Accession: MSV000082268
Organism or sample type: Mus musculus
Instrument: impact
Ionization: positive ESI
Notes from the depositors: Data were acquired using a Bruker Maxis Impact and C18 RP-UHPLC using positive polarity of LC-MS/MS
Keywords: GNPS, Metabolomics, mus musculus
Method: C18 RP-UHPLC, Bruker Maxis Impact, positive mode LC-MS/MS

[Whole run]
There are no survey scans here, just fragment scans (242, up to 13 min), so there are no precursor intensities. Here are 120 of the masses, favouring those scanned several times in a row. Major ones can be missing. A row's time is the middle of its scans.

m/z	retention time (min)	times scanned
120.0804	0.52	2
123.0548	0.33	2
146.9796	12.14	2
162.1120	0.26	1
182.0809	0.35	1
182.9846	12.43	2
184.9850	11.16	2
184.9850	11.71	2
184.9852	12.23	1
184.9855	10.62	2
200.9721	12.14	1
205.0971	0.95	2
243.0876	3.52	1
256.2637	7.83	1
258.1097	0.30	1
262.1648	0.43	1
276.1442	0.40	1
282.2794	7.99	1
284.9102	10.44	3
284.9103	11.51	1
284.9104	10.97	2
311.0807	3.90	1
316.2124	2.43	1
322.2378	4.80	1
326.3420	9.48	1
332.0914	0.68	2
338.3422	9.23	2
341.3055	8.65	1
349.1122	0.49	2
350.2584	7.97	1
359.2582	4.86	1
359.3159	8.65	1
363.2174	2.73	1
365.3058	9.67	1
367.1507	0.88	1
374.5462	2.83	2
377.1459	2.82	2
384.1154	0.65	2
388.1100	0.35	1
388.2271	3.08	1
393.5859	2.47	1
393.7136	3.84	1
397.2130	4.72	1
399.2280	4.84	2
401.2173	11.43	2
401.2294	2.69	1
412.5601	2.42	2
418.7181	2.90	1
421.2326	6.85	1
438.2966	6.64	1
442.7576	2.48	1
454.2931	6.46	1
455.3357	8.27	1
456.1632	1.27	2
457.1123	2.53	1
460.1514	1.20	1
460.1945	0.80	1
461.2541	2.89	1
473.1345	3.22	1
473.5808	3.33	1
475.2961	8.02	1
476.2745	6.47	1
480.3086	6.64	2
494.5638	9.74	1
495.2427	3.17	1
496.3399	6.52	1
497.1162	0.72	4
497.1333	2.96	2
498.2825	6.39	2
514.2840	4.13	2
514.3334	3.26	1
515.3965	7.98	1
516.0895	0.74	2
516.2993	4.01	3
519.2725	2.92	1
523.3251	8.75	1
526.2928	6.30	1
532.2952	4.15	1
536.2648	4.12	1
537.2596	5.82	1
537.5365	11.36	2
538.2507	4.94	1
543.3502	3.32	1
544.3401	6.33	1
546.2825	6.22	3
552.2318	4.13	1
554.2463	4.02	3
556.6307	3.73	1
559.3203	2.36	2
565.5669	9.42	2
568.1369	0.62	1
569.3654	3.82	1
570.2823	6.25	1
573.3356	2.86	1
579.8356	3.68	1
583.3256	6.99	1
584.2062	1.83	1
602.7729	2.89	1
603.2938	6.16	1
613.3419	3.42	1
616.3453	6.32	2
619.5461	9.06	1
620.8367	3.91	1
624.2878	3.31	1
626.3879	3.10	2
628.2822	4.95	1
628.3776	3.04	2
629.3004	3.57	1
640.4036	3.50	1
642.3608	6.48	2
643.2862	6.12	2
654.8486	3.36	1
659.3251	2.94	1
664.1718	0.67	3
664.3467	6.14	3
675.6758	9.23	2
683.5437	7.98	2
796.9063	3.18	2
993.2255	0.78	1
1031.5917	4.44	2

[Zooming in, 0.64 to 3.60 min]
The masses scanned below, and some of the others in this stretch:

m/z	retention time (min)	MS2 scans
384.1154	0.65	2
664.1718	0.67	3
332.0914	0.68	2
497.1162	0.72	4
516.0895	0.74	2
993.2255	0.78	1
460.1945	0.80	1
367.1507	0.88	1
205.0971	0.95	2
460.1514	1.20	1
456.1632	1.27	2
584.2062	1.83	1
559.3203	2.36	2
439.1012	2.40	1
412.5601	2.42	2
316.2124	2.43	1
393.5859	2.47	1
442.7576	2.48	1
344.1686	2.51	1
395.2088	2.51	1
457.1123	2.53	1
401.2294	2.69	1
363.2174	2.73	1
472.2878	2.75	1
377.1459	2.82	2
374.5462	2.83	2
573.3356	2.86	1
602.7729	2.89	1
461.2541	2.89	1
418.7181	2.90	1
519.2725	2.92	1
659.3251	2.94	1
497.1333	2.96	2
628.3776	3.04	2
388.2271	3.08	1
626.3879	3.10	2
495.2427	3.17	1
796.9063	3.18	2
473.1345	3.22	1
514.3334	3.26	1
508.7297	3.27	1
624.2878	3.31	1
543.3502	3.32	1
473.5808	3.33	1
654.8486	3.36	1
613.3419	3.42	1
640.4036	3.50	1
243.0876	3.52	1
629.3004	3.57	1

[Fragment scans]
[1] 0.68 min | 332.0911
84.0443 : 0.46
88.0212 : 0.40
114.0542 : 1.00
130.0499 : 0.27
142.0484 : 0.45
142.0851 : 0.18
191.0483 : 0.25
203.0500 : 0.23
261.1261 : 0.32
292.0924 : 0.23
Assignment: Ion C12H18N3O6S+, likely [M+H]+ of C12H17N3O6S; structure open. A better scan would help confirm this. Estimated probability 0.72.

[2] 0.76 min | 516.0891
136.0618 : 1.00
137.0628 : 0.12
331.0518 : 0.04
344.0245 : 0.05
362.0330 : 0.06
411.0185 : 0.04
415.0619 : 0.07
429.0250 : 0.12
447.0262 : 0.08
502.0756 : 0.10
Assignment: [M+H]+ of C14H23N5O12P2; best candidate, uncertain: CC(O)C(O)COP(=O)(O)OP(=O)(O)OCC1OC(n2cnc3c(N)ncnc32)C(O)C1O. Estimated probability 0.50.
Ranked candidates for C14H23N5O12P2 [M+H]+: CC(O)C(O)COP(=O)(O)OP(=O)(O)OCC1OC(n2cnc3c(N)ncnc32)C(O)C1O: 50%; none of these: 50%

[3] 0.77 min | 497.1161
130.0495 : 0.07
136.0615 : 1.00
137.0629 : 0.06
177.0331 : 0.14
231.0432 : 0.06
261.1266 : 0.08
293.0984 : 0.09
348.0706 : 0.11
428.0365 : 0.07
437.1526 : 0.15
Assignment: By mass alone: 136.0615 C5H6N5+, 130.0495 C5H8NO3+. Possible markers: 136.0615 (protonated adenine). No formula scored well. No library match.

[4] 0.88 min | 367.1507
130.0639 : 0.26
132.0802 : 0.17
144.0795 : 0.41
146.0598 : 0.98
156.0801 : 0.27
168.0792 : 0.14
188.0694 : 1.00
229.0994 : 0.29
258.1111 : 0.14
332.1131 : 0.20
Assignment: Mass differences fit H2O + NH3 to 332.1131. Peaks explained: 188.0694 C11H10NO2+, 146.0598 C9H8NO+. Likely 1-beta-D-Glucopyranosyl-L-tryptophan, NC(Cc1cn(C2OC(CO)C(O)C(O)C2O)c2ccccc12)C(=O)O (C17H22N2O7, [M+H]+). Estimated probability 0.71. Class: Nucleoside and nucleotide analogues.
Ranked candidates for C17H22N2O7 [M+H]+: 1-beta-D-Glucopyranosyl-L-tryptophan, NC(Cc1cn(C2OC(CO)C(O)C(O)C2O)c2ccccc12)C(=O)O: 71%; Tryptophan 2-C-mannoside, NC(Cc1c(C2OC(CO)C(O)C(O)C2O)[nH]c2ccccc12)C(=O)O: 9%; none of these: 20%

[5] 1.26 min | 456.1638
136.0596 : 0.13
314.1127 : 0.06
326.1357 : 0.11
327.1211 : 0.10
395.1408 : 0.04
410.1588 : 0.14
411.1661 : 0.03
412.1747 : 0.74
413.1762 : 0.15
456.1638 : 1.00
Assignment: Mass differences fit C5H7NO3 to 327.1211. Tentative formulas, best first: C18H35NO6PS2+ 0.44; C24H26NO8+ 0.16. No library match.

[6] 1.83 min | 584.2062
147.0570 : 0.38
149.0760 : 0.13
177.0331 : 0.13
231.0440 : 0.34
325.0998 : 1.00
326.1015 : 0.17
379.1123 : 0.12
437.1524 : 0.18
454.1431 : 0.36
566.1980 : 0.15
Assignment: Ion formula probably C21H38N5O10S2+. Estimated probability 0.52.

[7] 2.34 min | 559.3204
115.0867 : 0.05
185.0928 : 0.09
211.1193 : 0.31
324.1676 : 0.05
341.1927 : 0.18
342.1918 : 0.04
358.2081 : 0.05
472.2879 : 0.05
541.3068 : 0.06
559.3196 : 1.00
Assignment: Mass differences fit H2O to 541.3068. Peaks explained: 541.3068 C23H41N8O7+, 358.2081 C15H28N5O5+, 341.1927 C14H25N6O4+, 211.1193 C9H15N4O2+. Ion C23H43N8O8+, likely [M+H]+ of C23H42N8O8; structure open. Estimated probability 0.73.

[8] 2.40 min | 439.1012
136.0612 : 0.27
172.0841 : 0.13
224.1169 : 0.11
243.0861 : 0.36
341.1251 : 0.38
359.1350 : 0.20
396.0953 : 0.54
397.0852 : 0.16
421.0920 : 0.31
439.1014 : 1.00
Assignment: Mass differences fit HNCO to 396.0953, HPO3 to 359.1350. Fragment formulas: 396.0953 C16H19N3O7P+, 359.1350 C17H19N4O5+, 341.1251 C17H17N4O4+, 224.1169 C14H14N3+. Ion C17H20N4O8P+, likely [M+H]+ of C17H19N4O8P; structure open.

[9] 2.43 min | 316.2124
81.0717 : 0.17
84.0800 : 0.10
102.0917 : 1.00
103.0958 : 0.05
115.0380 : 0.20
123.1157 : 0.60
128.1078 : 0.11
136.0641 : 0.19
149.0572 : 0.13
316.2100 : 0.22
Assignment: Ion C16H30NO5+, likely [M+H]+ of C16H29NO5; structure open. Estimated probability 0.90. Class: Fatty Acyls. A better scan would help confirm this.
Ranked candidates for C16H29NO5 [M+H]+: COC(=O)CCC(=O)OCCN1C(C)(C)CC(O)CC1(C)C: 9%; CC1(C)CC(OC(=O)CCCC(=O)O)CC(C)(C)N1CCO (in silico): 3%; COC(=O)CCC(=O)OC1CC(C)(C)N(CCO)C(C)(C)C1 (in silico): 3%; none of these: 85%

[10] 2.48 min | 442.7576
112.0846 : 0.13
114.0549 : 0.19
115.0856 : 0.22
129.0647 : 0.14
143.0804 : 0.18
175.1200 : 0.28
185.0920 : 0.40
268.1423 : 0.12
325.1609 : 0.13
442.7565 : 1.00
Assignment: By mass alone: 115.0856 C5H11N2O+, 114.0549 C5H8NO2+. No formula scored well. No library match.

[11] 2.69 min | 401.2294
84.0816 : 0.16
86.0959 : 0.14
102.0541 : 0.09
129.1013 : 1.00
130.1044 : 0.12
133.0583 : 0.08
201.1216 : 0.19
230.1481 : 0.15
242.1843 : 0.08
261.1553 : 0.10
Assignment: By mass alone: 102.0541 C4H8NO2+, 86.0959 C5H12N+. No formula scored well. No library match.

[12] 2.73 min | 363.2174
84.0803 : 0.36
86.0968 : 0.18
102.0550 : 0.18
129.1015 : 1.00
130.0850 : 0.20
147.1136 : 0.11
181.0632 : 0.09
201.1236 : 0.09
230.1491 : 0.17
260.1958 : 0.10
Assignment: By mass alone: 102.0550 C4H8NO2+, 86.0968 C5H12N+, 84.0803 C5H10N+. Possible markers: 86.0968 (leucine or isoleucine immonium), 84.0803 (lysine or pipecolate immonium). No formula scored well. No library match.

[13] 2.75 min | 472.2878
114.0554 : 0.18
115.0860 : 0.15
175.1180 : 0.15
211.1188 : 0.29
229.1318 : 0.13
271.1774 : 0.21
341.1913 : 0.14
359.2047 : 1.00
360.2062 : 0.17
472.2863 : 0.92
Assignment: By mass alone: 115.0860 C5H11N2O+, 114.0554 C5H8NO2+. No formula scored well. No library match.

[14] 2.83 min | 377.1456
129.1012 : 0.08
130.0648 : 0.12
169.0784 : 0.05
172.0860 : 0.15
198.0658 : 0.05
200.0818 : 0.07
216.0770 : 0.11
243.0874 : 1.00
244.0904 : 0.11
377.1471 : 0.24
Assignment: Assigned product ions: 243.0874 C12H11N4O2+, 216.0770 C11H10N3O2+, 200.0818 C11H10N3O+, 172.0860 C10H10N3+, 130.0648 C9H8N+, 129.1012 C6H13N2O+. Likely Riboflavin, Cc1cc2nc3c(=O)[nH]c(=O)nc-3n(CC(O)C(O)C(O)CO)c2cc1C (C17H20N4O6, [M+H]+). Estimated probability 0.90. Class: Pteridines and derivatives.
Ranked candidates for C17H20N4O6 [M+H]+: Riboflavin, Cc1cc2nc3c(=O)[nH]c(=O)nc-3n(CC(O)C(O)C(O)CO)c2cc1C: 90%; none of these: 10%

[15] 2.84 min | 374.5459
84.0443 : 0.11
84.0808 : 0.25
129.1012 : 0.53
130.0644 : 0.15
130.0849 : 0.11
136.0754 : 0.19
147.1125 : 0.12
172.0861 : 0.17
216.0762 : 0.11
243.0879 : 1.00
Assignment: By mass alone: 172.0861 C10H10N3+, 147.1125 C6H15N2O2+, 136.0754 C8H10NO+, 130.0644 C9H8N+, 84.0808 C5H10N+. Possible markers: 136.0754 (tyrosine immonium), 130.0644 (indole methylene), 84.0808 (lysine or pipecolate immonium). No formula scored well. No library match.

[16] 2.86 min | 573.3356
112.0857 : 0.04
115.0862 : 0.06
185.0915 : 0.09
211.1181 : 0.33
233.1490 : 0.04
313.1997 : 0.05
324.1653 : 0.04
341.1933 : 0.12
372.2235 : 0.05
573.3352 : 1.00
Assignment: Peaks explained: 341.1933 C14H25N6O4+, 185.0915 C8H13N2O3+. Ion C24H45N8O8+, likely [M+H]+ of C24H44N8O8; structure open. Estimated probability 0.74.

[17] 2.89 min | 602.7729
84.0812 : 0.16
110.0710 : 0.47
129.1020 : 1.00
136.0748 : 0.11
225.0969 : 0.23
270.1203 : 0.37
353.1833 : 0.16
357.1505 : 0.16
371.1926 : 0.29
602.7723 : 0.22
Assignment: By mass alone: 129.1020 C6H13N2O+, 110.0710 C5H8N3+, 84.0812 C5H10N+. Possible markers: 110.0710 (histidine immonium), 84.0812 (lysine or pipecolate immonium). No formula scored well. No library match.

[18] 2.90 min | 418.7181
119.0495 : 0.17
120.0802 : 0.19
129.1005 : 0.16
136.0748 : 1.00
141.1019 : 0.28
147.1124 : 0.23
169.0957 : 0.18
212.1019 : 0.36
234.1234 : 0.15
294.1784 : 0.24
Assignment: By mass alone: 147.1124 C6H15N2O2+, 141.1019 C7H13N2O+, 120.0802 C8H10N+. Possible markers: 120.0802 (phenylalanine immonium). No formula scored well. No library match.

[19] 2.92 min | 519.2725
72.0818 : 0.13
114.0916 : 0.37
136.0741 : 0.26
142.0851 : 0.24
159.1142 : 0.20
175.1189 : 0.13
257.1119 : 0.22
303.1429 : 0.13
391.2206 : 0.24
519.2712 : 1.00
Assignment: By mass alone: 114.0916 C6H12NO+. No formula scored well. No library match.

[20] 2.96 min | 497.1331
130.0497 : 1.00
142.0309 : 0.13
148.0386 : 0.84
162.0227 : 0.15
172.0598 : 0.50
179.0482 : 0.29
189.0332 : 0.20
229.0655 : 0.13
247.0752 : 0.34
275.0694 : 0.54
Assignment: Assigned product ions: 247.0752 C17H11O2+, 229.0655 C5H13N2O8+, 172.0598 C7H10NO4+, 148.0386 C8H6NO2+, 142.0309 C6H8NOS+, 130.0497 C5H8NO3+. Ion C20H25N4O9S+, likely [M+H]+ of C20H24N4O9S; structure open. Estimated probability 0.81. Class: Carboxylic acids and derivatives.
Ranked candidates for C20H24N4O9S [M+H]+: CC(=O)NC(CCC(=O)NC(CSC(=O)c1ccccc1NC=O)C(=O)NCC(=O)O)C(=O)O (in silico): 10%; none of these: 90%

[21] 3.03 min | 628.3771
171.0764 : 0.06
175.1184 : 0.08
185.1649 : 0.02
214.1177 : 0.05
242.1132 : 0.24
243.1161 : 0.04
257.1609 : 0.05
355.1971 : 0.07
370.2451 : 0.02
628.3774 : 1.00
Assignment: Assigned ions: 355.1971 C16H27N4O5+, 214.1177 C9H16N3O3+, 175.1184 C6H15N4O2+, 171.0764 C7H11N2O3+. Ion C27H50N9O8+, likely [M+H]+ of C27H49N9O8; structure open. Estimated probability 0.81. Class: Carboxylic acids and derivatives.

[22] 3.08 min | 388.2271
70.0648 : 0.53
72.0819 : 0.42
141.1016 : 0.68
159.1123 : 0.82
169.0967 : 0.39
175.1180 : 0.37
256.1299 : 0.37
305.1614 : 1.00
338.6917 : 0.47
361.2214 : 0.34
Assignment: By mass alone: 169.0967 C8H13N2O2+, 159.1123 C7H15N2O2+, 70.0648 C4H8N+. Possible markers: 70.0648 (proline immonium). No formula scored well. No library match.

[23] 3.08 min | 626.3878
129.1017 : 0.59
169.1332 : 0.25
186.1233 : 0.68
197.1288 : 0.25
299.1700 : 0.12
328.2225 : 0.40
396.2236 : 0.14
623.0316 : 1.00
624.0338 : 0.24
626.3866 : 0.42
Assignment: Assigned product ions: 186.1233 C8H16N3O2+, 129.1017 C6H13N2O+. Ion C29H52N7O8+, likely [M+H]+ of C29H51N7O8; structure open. Estimated probability 0.90.

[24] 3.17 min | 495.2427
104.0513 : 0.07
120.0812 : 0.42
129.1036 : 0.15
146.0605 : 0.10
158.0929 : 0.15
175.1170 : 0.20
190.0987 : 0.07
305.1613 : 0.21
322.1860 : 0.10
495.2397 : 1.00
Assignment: By mass alone: 120.0812 C8H10N+. Possible markers: 120.0812 (phenylalanine immonium). No formula scored well. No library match.

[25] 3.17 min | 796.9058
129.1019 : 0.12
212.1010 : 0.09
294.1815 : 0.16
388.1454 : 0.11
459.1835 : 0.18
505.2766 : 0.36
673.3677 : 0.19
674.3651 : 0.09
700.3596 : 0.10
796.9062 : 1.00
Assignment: By mass alone: 129.1019 C6H13N2O+. No formula scored well. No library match.

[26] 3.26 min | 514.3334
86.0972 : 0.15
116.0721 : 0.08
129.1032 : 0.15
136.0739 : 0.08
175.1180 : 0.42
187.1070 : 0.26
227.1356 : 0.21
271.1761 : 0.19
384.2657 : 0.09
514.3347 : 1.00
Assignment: Ion formula probably C23H44N7O6+. A better scan would help confirm this. Estimated probability 0.72.

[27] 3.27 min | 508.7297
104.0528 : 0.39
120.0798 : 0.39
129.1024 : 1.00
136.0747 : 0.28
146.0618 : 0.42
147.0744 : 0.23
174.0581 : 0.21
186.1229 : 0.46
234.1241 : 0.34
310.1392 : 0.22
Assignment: By mass alone: 129.1024 C6H13N2O+. No formula scored well. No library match.

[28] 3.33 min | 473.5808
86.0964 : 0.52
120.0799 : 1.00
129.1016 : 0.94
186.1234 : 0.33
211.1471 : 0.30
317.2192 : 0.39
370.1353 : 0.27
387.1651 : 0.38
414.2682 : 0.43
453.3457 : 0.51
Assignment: By mass alone: 120.0799 C8H10N+, 86.0964 C5H12N+. Possible markers: 120.0799 (phenylalanine immonium), 86.0964 (leucine or isoleucine immonium). No formula scored well. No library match.

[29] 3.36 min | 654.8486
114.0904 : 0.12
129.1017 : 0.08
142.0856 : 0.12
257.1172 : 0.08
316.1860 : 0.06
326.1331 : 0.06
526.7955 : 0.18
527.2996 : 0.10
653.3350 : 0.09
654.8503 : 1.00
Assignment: By mass alone: 142.0856 C7H12NO2+, 129.1017 C6H13N2O+. No formula scored well. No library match.

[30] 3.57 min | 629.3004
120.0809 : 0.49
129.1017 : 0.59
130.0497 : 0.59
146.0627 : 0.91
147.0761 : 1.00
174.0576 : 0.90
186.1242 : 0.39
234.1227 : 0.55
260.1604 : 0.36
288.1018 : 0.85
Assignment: By mass alone: 147.0761 C5H11N2O3+, 130.0497 C5H8NO3+, 129.1017 C6H13N2O+, 120.0809 C8H10N+. Possible markers: 120.0809 (phenylalanine immonium). Tentative formulas, best first: C32H45N4O7S+ 0.09. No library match.

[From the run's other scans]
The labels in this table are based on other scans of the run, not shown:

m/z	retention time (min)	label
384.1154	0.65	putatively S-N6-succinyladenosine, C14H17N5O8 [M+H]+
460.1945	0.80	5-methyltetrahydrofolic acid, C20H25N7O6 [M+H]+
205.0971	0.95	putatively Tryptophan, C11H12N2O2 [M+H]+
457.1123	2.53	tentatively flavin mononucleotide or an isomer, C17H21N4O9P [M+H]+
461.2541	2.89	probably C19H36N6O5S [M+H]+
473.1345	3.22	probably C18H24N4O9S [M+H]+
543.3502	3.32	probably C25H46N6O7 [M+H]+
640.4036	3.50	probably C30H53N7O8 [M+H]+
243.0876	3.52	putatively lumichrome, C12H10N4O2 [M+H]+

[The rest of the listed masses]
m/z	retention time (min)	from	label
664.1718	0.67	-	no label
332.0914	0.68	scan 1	probably C12H17N3O6S [M+H]+
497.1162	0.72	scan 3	no label
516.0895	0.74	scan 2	tentatively CC(O)C(O)COP(=O)(O)OP(=O)(O)OCC1OC(n2cnc3c(N)ncnc32)C(O)C1O, C14H23N5O12P2 [M+H]+
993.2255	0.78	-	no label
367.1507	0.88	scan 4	likely 1-beta-D-Glucopyranosyl-L-tryptophan, C17H22N2O7 [M+H]+
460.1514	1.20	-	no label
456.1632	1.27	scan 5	no label
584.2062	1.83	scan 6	tentatively C21H38N5O10S2+
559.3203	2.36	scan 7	probably C23H42N8O8 [M+H]+
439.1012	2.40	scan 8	probably C17H19N4O8P [M+H]+
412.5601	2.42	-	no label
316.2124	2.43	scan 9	probably C16H29NO5 [M+H]+
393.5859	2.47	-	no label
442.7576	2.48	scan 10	no label
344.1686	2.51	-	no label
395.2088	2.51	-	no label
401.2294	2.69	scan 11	no label
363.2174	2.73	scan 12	no label
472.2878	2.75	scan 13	no label
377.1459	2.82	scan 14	likely Riboflavin, C17H20N4O6 [M+H]+
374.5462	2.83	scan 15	no label
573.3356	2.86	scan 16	probably C24H44N8O8 [M+H]+
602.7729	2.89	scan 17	no label
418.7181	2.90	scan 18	no label
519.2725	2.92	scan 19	no label
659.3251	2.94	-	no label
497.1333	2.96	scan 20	probably C20H24N4O9S [M+H]+
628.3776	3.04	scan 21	probably C27H49N9O8 [M+H]+
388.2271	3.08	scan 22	no label
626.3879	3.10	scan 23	probably C29H51N7O8 [M+H]+
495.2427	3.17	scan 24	no label
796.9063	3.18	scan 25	no label
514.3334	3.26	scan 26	tentatively C23H44N7O6+
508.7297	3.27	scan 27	no label
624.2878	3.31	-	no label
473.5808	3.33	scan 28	no label
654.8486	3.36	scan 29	no label
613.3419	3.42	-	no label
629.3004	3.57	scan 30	no label